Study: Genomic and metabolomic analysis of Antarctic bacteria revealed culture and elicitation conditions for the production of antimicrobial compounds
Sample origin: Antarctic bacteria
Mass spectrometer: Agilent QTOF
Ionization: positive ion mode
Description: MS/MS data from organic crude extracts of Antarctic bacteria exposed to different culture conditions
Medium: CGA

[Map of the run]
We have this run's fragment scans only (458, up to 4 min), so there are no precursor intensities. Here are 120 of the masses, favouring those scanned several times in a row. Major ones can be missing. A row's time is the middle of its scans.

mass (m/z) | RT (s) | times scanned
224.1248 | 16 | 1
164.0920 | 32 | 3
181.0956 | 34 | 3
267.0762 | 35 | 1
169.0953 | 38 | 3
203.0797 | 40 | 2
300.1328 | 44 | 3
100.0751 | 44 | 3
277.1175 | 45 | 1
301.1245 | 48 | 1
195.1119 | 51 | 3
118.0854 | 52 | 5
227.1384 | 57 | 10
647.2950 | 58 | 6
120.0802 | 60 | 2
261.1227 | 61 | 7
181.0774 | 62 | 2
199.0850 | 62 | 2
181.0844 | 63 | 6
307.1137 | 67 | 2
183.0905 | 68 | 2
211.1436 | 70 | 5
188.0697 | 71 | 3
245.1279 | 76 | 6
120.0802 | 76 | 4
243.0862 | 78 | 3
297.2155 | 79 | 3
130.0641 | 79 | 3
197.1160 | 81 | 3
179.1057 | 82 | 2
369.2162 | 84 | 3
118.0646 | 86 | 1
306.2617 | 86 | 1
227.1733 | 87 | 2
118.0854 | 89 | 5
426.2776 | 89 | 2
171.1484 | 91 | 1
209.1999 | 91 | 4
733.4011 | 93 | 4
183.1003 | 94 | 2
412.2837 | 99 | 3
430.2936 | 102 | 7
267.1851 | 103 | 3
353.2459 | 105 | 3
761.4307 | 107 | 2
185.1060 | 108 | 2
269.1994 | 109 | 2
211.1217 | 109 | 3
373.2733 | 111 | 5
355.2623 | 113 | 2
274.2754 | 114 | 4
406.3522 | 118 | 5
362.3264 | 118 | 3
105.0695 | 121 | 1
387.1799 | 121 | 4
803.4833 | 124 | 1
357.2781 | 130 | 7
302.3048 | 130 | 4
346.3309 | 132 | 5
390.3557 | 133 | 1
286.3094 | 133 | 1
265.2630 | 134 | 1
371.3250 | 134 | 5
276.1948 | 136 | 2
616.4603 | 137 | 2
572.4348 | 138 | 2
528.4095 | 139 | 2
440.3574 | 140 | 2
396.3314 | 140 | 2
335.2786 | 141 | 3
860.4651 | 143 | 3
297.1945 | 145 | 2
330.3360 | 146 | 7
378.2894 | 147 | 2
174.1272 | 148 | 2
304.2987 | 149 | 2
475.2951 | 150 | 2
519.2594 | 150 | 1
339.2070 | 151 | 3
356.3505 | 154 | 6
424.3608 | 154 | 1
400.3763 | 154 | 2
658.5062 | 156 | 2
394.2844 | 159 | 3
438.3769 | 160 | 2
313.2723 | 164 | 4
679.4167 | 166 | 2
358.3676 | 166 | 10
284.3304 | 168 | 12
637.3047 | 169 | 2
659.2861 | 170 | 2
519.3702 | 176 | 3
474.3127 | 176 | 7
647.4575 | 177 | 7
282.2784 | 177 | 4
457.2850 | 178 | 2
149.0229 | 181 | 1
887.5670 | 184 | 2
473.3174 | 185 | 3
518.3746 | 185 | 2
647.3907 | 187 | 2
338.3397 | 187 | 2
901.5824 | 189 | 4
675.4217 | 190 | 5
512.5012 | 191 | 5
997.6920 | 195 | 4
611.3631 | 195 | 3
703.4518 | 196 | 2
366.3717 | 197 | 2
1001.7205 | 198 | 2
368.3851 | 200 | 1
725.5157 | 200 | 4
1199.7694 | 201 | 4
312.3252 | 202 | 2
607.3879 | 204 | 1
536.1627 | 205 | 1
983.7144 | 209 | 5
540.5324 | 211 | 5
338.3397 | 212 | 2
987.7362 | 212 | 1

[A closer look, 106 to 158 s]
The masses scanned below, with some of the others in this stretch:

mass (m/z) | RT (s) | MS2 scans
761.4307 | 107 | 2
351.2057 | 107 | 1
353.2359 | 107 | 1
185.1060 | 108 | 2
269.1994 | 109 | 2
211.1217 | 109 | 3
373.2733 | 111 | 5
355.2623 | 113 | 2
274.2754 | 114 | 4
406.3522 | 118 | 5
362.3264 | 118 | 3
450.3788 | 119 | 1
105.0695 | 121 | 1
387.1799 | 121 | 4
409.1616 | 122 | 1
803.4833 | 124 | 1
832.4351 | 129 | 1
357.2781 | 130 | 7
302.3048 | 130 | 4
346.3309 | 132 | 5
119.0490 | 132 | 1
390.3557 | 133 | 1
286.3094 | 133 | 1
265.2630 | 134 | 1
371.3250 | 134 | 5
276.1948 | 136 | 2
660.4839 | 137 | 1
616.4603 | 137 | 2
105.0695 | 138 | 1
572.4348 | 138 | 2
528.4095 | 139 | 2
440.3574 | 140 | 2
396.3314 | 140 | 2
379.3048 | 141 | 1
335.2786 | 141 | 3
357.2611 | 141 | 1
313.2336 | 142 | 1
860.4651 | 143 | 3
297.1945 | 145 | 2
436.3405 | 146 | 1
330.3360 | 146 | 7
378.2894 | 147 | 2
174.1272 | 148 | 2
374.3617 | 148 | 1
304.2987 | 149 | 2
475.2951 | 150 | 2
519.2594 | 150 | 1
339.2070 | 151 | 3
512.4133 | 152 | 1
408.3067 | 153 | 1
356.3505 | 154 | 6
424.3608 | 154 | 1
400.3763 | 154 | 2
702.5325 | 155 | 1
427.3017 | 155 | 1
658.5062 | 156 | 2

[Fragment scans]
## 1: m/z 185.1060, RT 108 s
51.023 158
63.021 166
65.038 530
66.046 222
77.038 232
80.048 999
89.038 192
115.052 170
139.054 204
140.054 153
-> C12H13N2+; most likely C12H12N2 as [M+H]+. No structure assigned.
Assigned peaks: 139.054 C11H7+ (loss of CH6N2); 89.038 C7H5+ (loss of C5H8N2); 80.048 C5H6N+; 77.038 C6H5+; 65.038 C5H5+; 51.023 C4H3+

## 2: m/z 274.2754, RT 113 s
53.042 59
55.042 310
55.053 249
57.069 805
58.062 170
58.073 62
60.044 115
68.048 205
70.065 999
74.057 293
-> C16H35NO2, [M+H]+: Lauryldiethanolamine or an isomer (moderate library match). CCCCCCCCCCCCN(CCO)CCO Chain, branch and double-bond positions are not determined.
Assigned peaks: 70.065 C4H8N+; 68.048 C4H6N+; 60.044 C2H6NO+; 57.069 C4H9+; 55.053 C4H7+

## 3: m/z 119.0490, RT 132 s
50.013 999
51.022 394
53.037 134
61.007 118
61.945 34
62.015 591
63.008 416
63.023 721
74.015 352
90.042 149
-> The ion is C8H7O+.
Assigned peaks: 63.023 C5H3+ (loss of C3H4O); 53.037 C4H5+ (loss of C4H2O); 51.022 C4H3+ (loss of C4H4O)

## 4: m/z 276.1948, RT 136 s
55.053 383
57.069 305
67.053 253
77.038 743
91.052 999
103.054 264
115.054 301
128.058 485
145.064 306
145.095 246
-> The ion is C17H26NO2+.
Assigned peaks: 145.064 C10H9O+; 115.054 C9H7+; 103.054 C8H7+; 91.052 C7H7+; 77.038 C6H5+; 67.053 C5H7+; 57.069 C4H9+; 55.053 C4H7+

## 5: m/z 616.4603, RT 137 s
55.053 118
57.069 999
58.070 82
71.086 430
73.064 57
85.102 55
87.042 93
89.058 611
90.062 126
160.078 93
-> C30H66NO11+; most likely C30H62O11 as [M+NH4]+. No structure assigned. Likely class: Organooxygen compounds.
Structure candidates for C30H62O11 [M+NH4]+, most likely first: CCCCCCCCCCOCCOCCOCCOCCOCCOCCOCCOCCOCCOCCO, p=0.49; other, p=0.51
Assigned peaks: 89.058 C4H9O2+; 87.042 C4H7O2+; 85.102 C6H13+; 73.064 C4H9O+; 71.086 C5H11+; 57.069 C4H9+; 55.053 C4H7+

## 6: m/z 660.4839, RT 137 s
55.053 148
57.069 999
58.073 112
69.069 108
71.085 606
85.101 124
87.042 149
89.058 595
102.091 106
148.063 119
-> C32H70NO12+; most likely C32H66O12 as [M+NH4]+. No structure assigned.
Structure candidates for C32H66O12 [M+NH4]+, most likely first: CCCCCCCCCCOCCOCCOCCOCCOCCOCCOCCOCCOCCOCCOCCO, p=0.49; CC(C)CCCCCCCOCCOCCOCCOCCOCCOCCOCCOCCOCCOCCOCCO, p=0.04; other, p=0.47
Assigned peaks: 89.058 C4H9O2+; 87.042 C4H7O2+; 85.101 C6H13+; 71.085 C5H11+; 69.069 C5H9+; 57.069 C4H9+; 55.053 C4H7+

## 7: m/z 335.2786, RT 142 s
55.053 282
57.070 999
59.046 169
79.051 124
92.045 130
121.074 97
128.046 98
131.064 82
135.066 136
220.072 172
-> C18H39O5+; most likely C18H38O5 as [M+H]+. No structure assigned. Likely class: Organooxygen compounds. This scan alone may not settle the call.
Structure candidates for C18H38O5 [M+H]+, most likely first: 2-[2-[2-(2-decoxyethoxy)ethoxy]ethoxy]ethanol, CCCCCCCCCCOCCOCCOCCOCCO, p=0.42; 2-[2-[2-[2-(3-methylnonoxy)ethoxy]ethoxy]ethoxy]ethanol, CCCCCCC(C)CCOCCOCCOCCOCCO, p=0.05; other, p=0.53
Assigned peaks: 135.066 C5H11O4+; 57.070 C4H9+; 55.053 C4H7+

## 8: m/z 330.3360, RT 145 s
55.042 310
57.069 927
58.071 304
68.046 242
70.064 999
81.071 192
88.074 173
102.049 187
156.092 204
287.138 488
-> Best ion formula, uncertain: C20H44NO2+. Likely class: Fatty Acyls.
Assigned peaks: 81.071 C6H9+; 57.069 C4H9+

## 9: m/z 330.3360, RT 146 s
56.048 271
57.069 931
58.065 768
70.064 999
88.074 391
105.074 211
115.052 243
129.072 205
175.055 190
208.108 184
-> Best ion formula, uncertain: C20H44NO2+.
Structure candidates, most likely first: 2-[hexadecyl(2-hydroxyethyl)amino]ethanol, CCCCCCCCCCCCCCCCN(CCO)CCO as [M+H]+, p=0.16; ethyl stearate, CCCCCCCCCCCCCCCCCC(=O)OCC as [M+NH4]+, p=0.05; 3-[3-hydroxypropyl(tetradecyl)amino]propan-1-ol, CCCCCCCCCCCCCCN(CCCO)CCCO as [M+H]+, p=0.03; other, p=0.76
Assigned peaks: 88.074 C4H10NO+; 70.064 C4H8N+; 58.065 C3H8N+; 57.069 C4H9+; 56.048 C3H6N+

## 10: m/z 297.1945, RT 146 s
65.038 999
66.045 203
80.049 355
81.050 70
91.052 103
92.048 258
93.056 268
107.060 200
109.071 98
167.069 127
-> C19H25N2O+; most likely C19H24N2O as [M+H]+. No structure assigned. Likely class: Benzene and substituted derivatives.
Structure candidates for C19H24N2O [M+H]+, most likely first: N-(4-anilinophenyl)heptanamide, CCCCCCC(=O)Nc1ccc(Nc2ccccc2)cc1, p=0.24; other, p=0.76
Assigned peaks: 107.060 C6H7N2+; 92.048 C6H6N+; 91.052 C7H7+; 80.049 C5H6N+; 65.038 C5H5+

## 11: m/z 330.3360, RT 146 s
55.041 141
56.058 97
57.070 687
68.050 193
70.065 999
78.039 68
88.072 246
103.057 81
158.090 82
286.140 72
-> The ion is C20H44NO2+. Likely class: Fatty Acyls. This scan alone may not settle the call.
Assigned peaks: 57.070 C4H9+

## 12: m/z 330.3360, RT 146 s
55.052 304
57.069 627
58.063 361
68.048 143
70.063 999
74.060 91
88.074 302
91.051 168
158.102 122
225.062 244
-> The ion is C20H44NO2+. This scan alone may not settle the call. Some main peaks are unassigned, so the spectrum may be mixed.

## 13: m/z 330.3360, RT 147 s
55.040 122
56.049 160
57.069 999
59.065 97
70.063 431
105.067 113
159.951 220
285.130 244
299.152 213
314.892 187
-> The ion is C20H44NO2+. Some main peaks are unassigned, so the spectrum may be mixed.

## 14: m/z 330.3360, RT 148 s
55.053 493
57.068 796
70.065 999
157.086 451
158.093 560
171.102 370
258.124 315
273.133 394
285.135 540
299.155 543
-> The ion is C20H44NO2+. This scan alone may not settle the call. Some main peaks are unassigned, so the spectrum may be mixed.

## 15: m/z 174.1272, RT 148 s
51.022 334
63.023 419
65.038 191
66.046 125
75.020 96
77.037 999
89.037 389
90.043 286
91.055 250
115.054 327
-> The ion is C12H16N+.
Assigned peaks: 115.054 C9H7+ (loss of C3H9N); 91.055 C7H7+ (loss of C5H9N); 89.037 C7H5+ (loss of C5H11N); 77.037 C6H5+ (loss of C6H11N); 65.038 C5H5+; 63.023 C5H3+; 51.022 C4H3+

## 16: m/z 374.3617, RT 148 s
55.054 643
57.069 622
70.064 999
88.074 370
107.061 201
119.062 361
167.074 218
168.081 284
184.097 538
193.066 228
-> Best ion formula, uncertain: C22H48NO3+. This ion alone may not settle the call.
Assigned peaks: 88.074 C4H10NO+; 70.064 C4H8N+; 57.069 C4H9+; 55.054 C4H7+

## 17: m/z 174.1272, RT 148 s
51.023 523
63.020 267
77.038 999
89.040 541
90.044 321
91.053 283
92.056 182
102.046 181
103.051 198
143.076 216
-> [M+H]+ of C12H15N; best candidate, uncertain: 2,2,4-Trimethyl-1,2-dihydroquinoline, CC1=CC(C)(C)Nc2ccccc21.
Structure candidates for C12H15N [M+H]+, most likely first: 2,2,4-Trimethyl-1,2-dihydroquinoline, CC1=CC(C)(C)Nc2ccccc21, p=0.54; other, p=0.46
Assigned peaks: 91.053 C7H7+ (loss of C5H9N); 89.040 C7H5+ (loss of C5H11N); 77.038 C6H5+ (loss of C6H11N); 51.023 C4H3+

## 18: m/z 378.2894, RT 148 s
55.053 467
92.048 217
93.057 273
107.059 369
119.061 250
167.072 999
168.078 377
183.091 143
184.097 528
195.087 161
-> By mass alone: 55.053 C4H7+.

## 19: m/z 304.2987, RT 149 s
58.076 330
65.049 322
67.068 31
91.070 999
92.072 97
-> The ion is C21H38N+. Some main peaks are unassigned, so the spectrum may be mixed.

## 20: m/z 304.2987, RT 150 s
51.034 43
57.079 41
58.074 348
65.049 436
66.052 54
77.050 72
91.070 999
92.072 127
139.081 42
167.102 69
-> The ion is C21H38N+. Some main peaks are unassigned, so the spectrum may be mixed.

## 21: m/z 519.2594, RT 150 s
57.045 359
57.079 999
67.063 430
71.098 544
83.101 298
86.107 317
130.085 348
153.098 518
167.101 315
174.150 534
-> By mass alone: 174.150 C9H20NO2+, 57.045 C2H5N2+.

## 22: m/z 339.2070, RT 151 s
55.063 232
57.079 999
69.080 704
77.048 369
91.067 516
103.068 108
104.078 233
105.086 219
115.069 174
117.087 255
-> Best ion formula, uncertain: C21H27N2O2+. This scan alone may not settle the call. Some main peaks are unassigned, so the spectrum may be mixed.

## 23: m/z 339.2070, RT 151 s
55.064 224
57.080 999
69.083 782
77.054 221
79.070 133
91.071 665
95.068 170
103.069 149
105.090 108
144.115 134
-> Best ion formula, uncertain: C21H27N2O2+. This scan alone may not settle the call. Some main peaks are unassigned, so the spectrum may be mixed.

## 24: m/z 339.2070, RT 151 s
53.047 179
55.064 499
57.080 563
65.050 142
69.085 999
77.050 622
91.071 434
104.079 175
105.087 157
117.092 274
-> Best ion formula, uncertain: C21H27N2O2+. This scan alone may not settle the call. Some main peaks are unassigned, so the spectrum may be mixed.

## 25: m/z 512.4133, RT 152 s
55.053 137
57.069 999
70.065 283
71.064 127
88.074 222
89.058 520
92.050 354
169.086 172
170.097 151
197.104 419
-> Best ion formula, uncertain: C26H58NO8+.
Assigned peaks: 170.097 C12H12N+; 169.086 C9H13O3+; 89.058 C4H9O2+; 57.069 C4H9+; 55.053 C4H7+

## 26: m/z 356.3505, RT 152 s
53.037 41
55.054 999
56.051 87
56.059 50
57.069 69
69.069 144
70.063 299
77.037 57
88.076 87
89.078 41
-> [M+H]+ of C22H45NO2; probably n-oleyldiethanolamine, CCCCCCCCC=CCCCCCCCCN(CCO)CCO or a near isomer.
Assigned peaks: 88.076 C4H10NO+; 77.037 C6H5+; 70.063 C4H8N+; 69.069 C5H9+; 57.069 C4H9+; 55.054 C4H7+; 53.037 C4H5+

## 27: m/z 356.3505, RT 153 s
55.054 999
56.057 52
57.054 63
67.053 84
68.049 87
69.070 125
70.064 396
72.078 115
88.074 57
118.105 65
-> [M+H]+ of C22H45NO2; probably n-oleyldiethanolamine, CCCCCCCCC=CCCCCCCCCN(CCO)CCO or a near isomer.
Assigned peaks: 88.074 C4H10NO+; 70.064 C4H8N+; 69.070 C5H9+; 68.049 C4H6N+; 67.053 C5H7+; 55.054 C4H7+

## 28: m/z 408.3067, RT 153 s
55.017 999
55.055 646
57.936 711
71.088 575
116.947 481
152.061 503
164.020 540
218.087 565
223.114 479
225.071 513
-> By mass alone: 55.055 C4H7+, 55.017 C3H3O+.

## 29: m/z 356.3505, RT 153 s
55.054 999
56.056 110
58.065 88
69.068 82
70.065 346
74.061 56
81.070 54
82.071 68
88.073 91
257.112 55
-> Best ion formula, uncertain: C22H46NO2+. This scan alone may not settle the call.
Assigned peaks: 81.070 C6H9+; 74.061 C3H8NO+; 70.065 C4H8N+; 58.065 C3H8N+; 55.054 C4H7+

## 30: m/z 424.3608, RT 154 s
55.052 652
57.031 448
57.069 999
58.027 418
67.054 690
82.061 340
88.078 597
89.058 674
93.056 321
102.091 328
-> The ion is C22H50NO6+. This scan alone may not settle the call.

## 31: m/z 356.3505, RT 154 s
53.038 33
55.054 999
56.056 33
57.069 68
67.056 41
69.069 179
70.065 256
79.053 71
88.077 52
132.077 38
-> [M+H]+ of C22H45NO2; probably n-oleyldiethanolamine, CCCCCCCCC=CCCCCCCCCN(CCO)CCO or a near isomer.
Assigned peaks: 88.077 C4H10NO+; 79.053 C6H7+; 70.065 C4H8N+; 69.069 C5H9+; 57.069 C4H9+; 55.054 C4H7+

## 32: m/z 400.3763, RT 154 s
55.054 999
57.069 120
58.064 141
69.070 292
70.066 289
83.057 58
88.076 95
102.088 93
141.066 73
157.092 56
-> Best ion formula, uncertain: C24H50NO3+. This scan alone may not settle the call.
Assigned peaks: 88.076 C4H10NO+; 70.066 C4H8N+; 69.070 C5H9+; 58.064 C3H8N+; 57.069 C4H9+; 55.054 C4H7+

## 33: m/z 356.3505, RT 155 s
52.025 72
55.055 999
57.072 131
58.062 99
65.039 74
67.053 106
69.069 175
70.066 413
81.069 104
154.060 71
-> [M+H]+ of C22H45NO2; probably n-oleyldiethanolamine, CCCCCCCCC=CCCCCCCCCN(CCO)CCO or a near isomer.
Assigned peaks: 81.069 C6H9+; 70.066 C4H8N+; 69.069 C5H9+; 67.053 C5H7+; 65.039 C5H5+; 55.055 C4H7+

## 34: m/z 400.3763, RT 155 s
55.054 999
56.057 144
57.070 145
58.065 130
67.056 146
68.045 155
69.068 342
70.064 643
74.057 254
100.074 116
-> Best ion formula, uncertain: C24H50NO3+.
Assigned peaks: 100.074 C5H10NO+; 70.064 C4H8N+; 69.068 C5H9+; 67.056 C5H7+; 58.065 C3H8N+; 57.070 C4H9+; 55.054 C4H7+

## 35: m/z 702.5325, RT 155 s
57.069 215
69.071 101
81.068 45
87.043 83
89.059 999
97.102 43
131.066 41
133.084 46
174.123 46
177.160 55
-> By mass alone: 89.059 C4H9O2+, 87.043 C4H7O2+, 69.071 C5H9+, 57.069 C4H9+. Possible markers: 89.059 (polyethylene glycol unit).

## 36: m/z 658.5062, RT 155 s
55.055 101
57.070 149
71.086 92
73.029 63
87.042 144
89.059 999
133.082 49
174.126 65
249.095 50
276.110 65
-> Best ion formula, uncertain: C33H72NO11+.
Structure candidates for C33H68O11 [M+NH4]+, most likely first: C13-Alcohol-10-ethoxylate, CCCCCCCCCCCCCOCCOCCOCCOCCOCCOCCOCCOCCOCCOCCO, p=0.14; other, p=0.86
Assigned peaks: 249.095 C10H17O7+; 174.126 C12H16N+; 89.059 C4H9O2+; 73.029 C3H5O2+; 71.086 C5H11+; 57.070 C4H9+; 55.055 C4H7+

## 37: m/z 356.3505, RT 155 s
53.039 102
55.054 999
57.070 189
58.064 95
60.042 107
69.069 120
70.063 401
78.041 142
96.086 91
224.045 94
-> Best ion formula, uncertain: C22H46NO2+.
Assigned peaks: 69.069 C5H9+; 57.070 C4H9+; 55.054 C4H7+; 53.039 C4H5+

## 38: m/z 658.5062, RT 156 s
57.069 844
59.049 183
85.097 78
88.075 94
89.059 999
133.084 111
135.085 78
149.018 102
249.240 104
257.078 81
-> Best ion formula, uncertain: C33H72NO11+.
Structure candidates for C33H68O11 [M+NH4]+, most likely first: C13-Alcohol-10-ethoxylate, CCCCCCCCCCCCCOCCOCCOCCOCCOCCOCCOCCOCCOCCOCCO, p=0.21; other, p=0.79
Assigned peaks: 133.084 C6H13O3+; 89.059 C4H9O2+; 59.049 C3H7O+; 57.069 C4H9+

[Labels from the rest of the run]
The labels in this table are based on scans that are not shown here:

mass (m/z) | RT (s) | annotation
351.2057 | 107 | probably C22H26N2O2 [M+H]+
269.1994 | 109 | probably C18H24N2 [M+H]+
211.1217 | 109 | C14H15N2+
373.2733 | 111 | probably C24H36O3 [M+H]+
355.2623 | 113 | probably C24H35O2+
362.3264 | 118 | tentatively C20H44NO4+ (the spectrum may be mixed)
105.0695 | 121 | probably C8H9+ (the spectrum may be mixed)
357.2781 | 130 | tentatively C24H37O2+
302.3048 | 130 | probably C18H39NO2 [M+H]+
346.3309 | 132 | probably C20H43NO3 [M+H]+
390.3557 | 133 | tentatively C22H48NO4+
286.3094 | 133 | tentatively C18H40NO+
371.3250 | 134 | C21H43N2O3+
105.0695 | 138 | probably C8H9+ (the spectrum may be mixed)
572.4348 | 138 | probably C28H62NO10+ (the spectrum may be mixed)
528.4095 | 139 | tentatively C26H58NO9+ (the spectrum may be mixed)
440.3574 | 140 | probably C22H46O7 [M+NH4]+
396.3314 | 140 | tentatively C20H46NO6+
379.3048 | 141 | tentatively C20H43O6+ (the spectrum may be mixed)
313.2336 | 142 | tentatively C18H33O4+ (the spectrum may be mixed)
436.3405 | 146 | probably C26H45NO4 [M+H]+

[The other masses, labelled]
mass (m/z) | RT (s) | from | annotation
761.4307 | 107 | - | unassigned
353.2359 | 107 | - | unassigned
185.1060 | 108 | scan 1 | probably C12H12N2 [M+H]+
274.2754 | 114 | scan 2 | tentatively Lauryldiethanolamine or an isomer, C16H35NO2 [M+H]+, usually a lab contaminant
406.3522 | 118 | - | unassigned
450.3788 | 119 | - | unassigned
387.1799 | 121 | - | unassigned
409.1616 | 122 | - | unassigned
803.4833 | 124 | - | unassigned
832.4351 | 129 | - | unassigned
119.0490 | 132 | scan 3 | C8H7O+
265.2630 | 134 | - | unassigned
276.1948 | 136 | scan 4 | C17H26NO2+
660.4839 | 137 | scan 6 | probably C32H66O12 [M+NH4]+
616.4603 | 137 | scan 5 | probably C30H62O11 [M+NH4]+
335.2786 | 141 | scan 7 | probably C18H38O5 [M+H]+
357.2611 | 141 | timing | probably [M+Na]+ of the molecule that gives 335.2786 (C18H38O5)
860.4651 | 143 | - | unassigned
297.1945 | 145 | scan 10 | probably C19H24N2O [M+H]+
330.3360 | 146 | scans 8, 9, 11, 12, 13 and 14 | tentatively C20H44NO2+
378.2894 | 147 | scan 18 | unassigned
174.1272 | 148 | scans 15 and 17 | tentatively 2,2,4-Trimethyl-1,2-dihydroquinoline, C12H15N [M+H]+, usually a lab contaminant
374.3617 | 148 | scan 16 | tentatively C22H48NO3+
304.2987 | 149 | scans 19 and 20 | probably C21H38N+ (the spectrum may be mixed)
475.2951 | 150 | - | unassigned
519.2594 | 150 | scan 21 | unassigned
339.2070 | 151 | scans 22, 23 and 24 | tentatively C21H27N2O2+ (the spectrum may be mixed)
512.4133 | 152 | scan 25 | tentatively C26H58NO8+
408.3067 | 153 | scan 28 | unassigned
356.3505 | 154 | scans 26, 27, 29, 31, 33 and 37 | likely n-oleyldiethanolamine or an isomer, C22H45NO2 [M+H]+, usually a lab contaminant
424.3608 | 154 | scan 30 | probably C22H50NO6+
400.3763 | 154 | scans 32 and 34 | tentatively C24H50NO3+
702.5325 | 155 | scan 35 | unassigned
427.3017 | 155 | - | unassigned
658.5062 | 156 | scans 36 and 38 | tentatively C33H72NO11+

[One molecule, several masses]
- At 141 s, 2 masses probably come from one molecule, C18H38O5: 335.2786 [M+H]+ and 357.2611 [M+Na]+.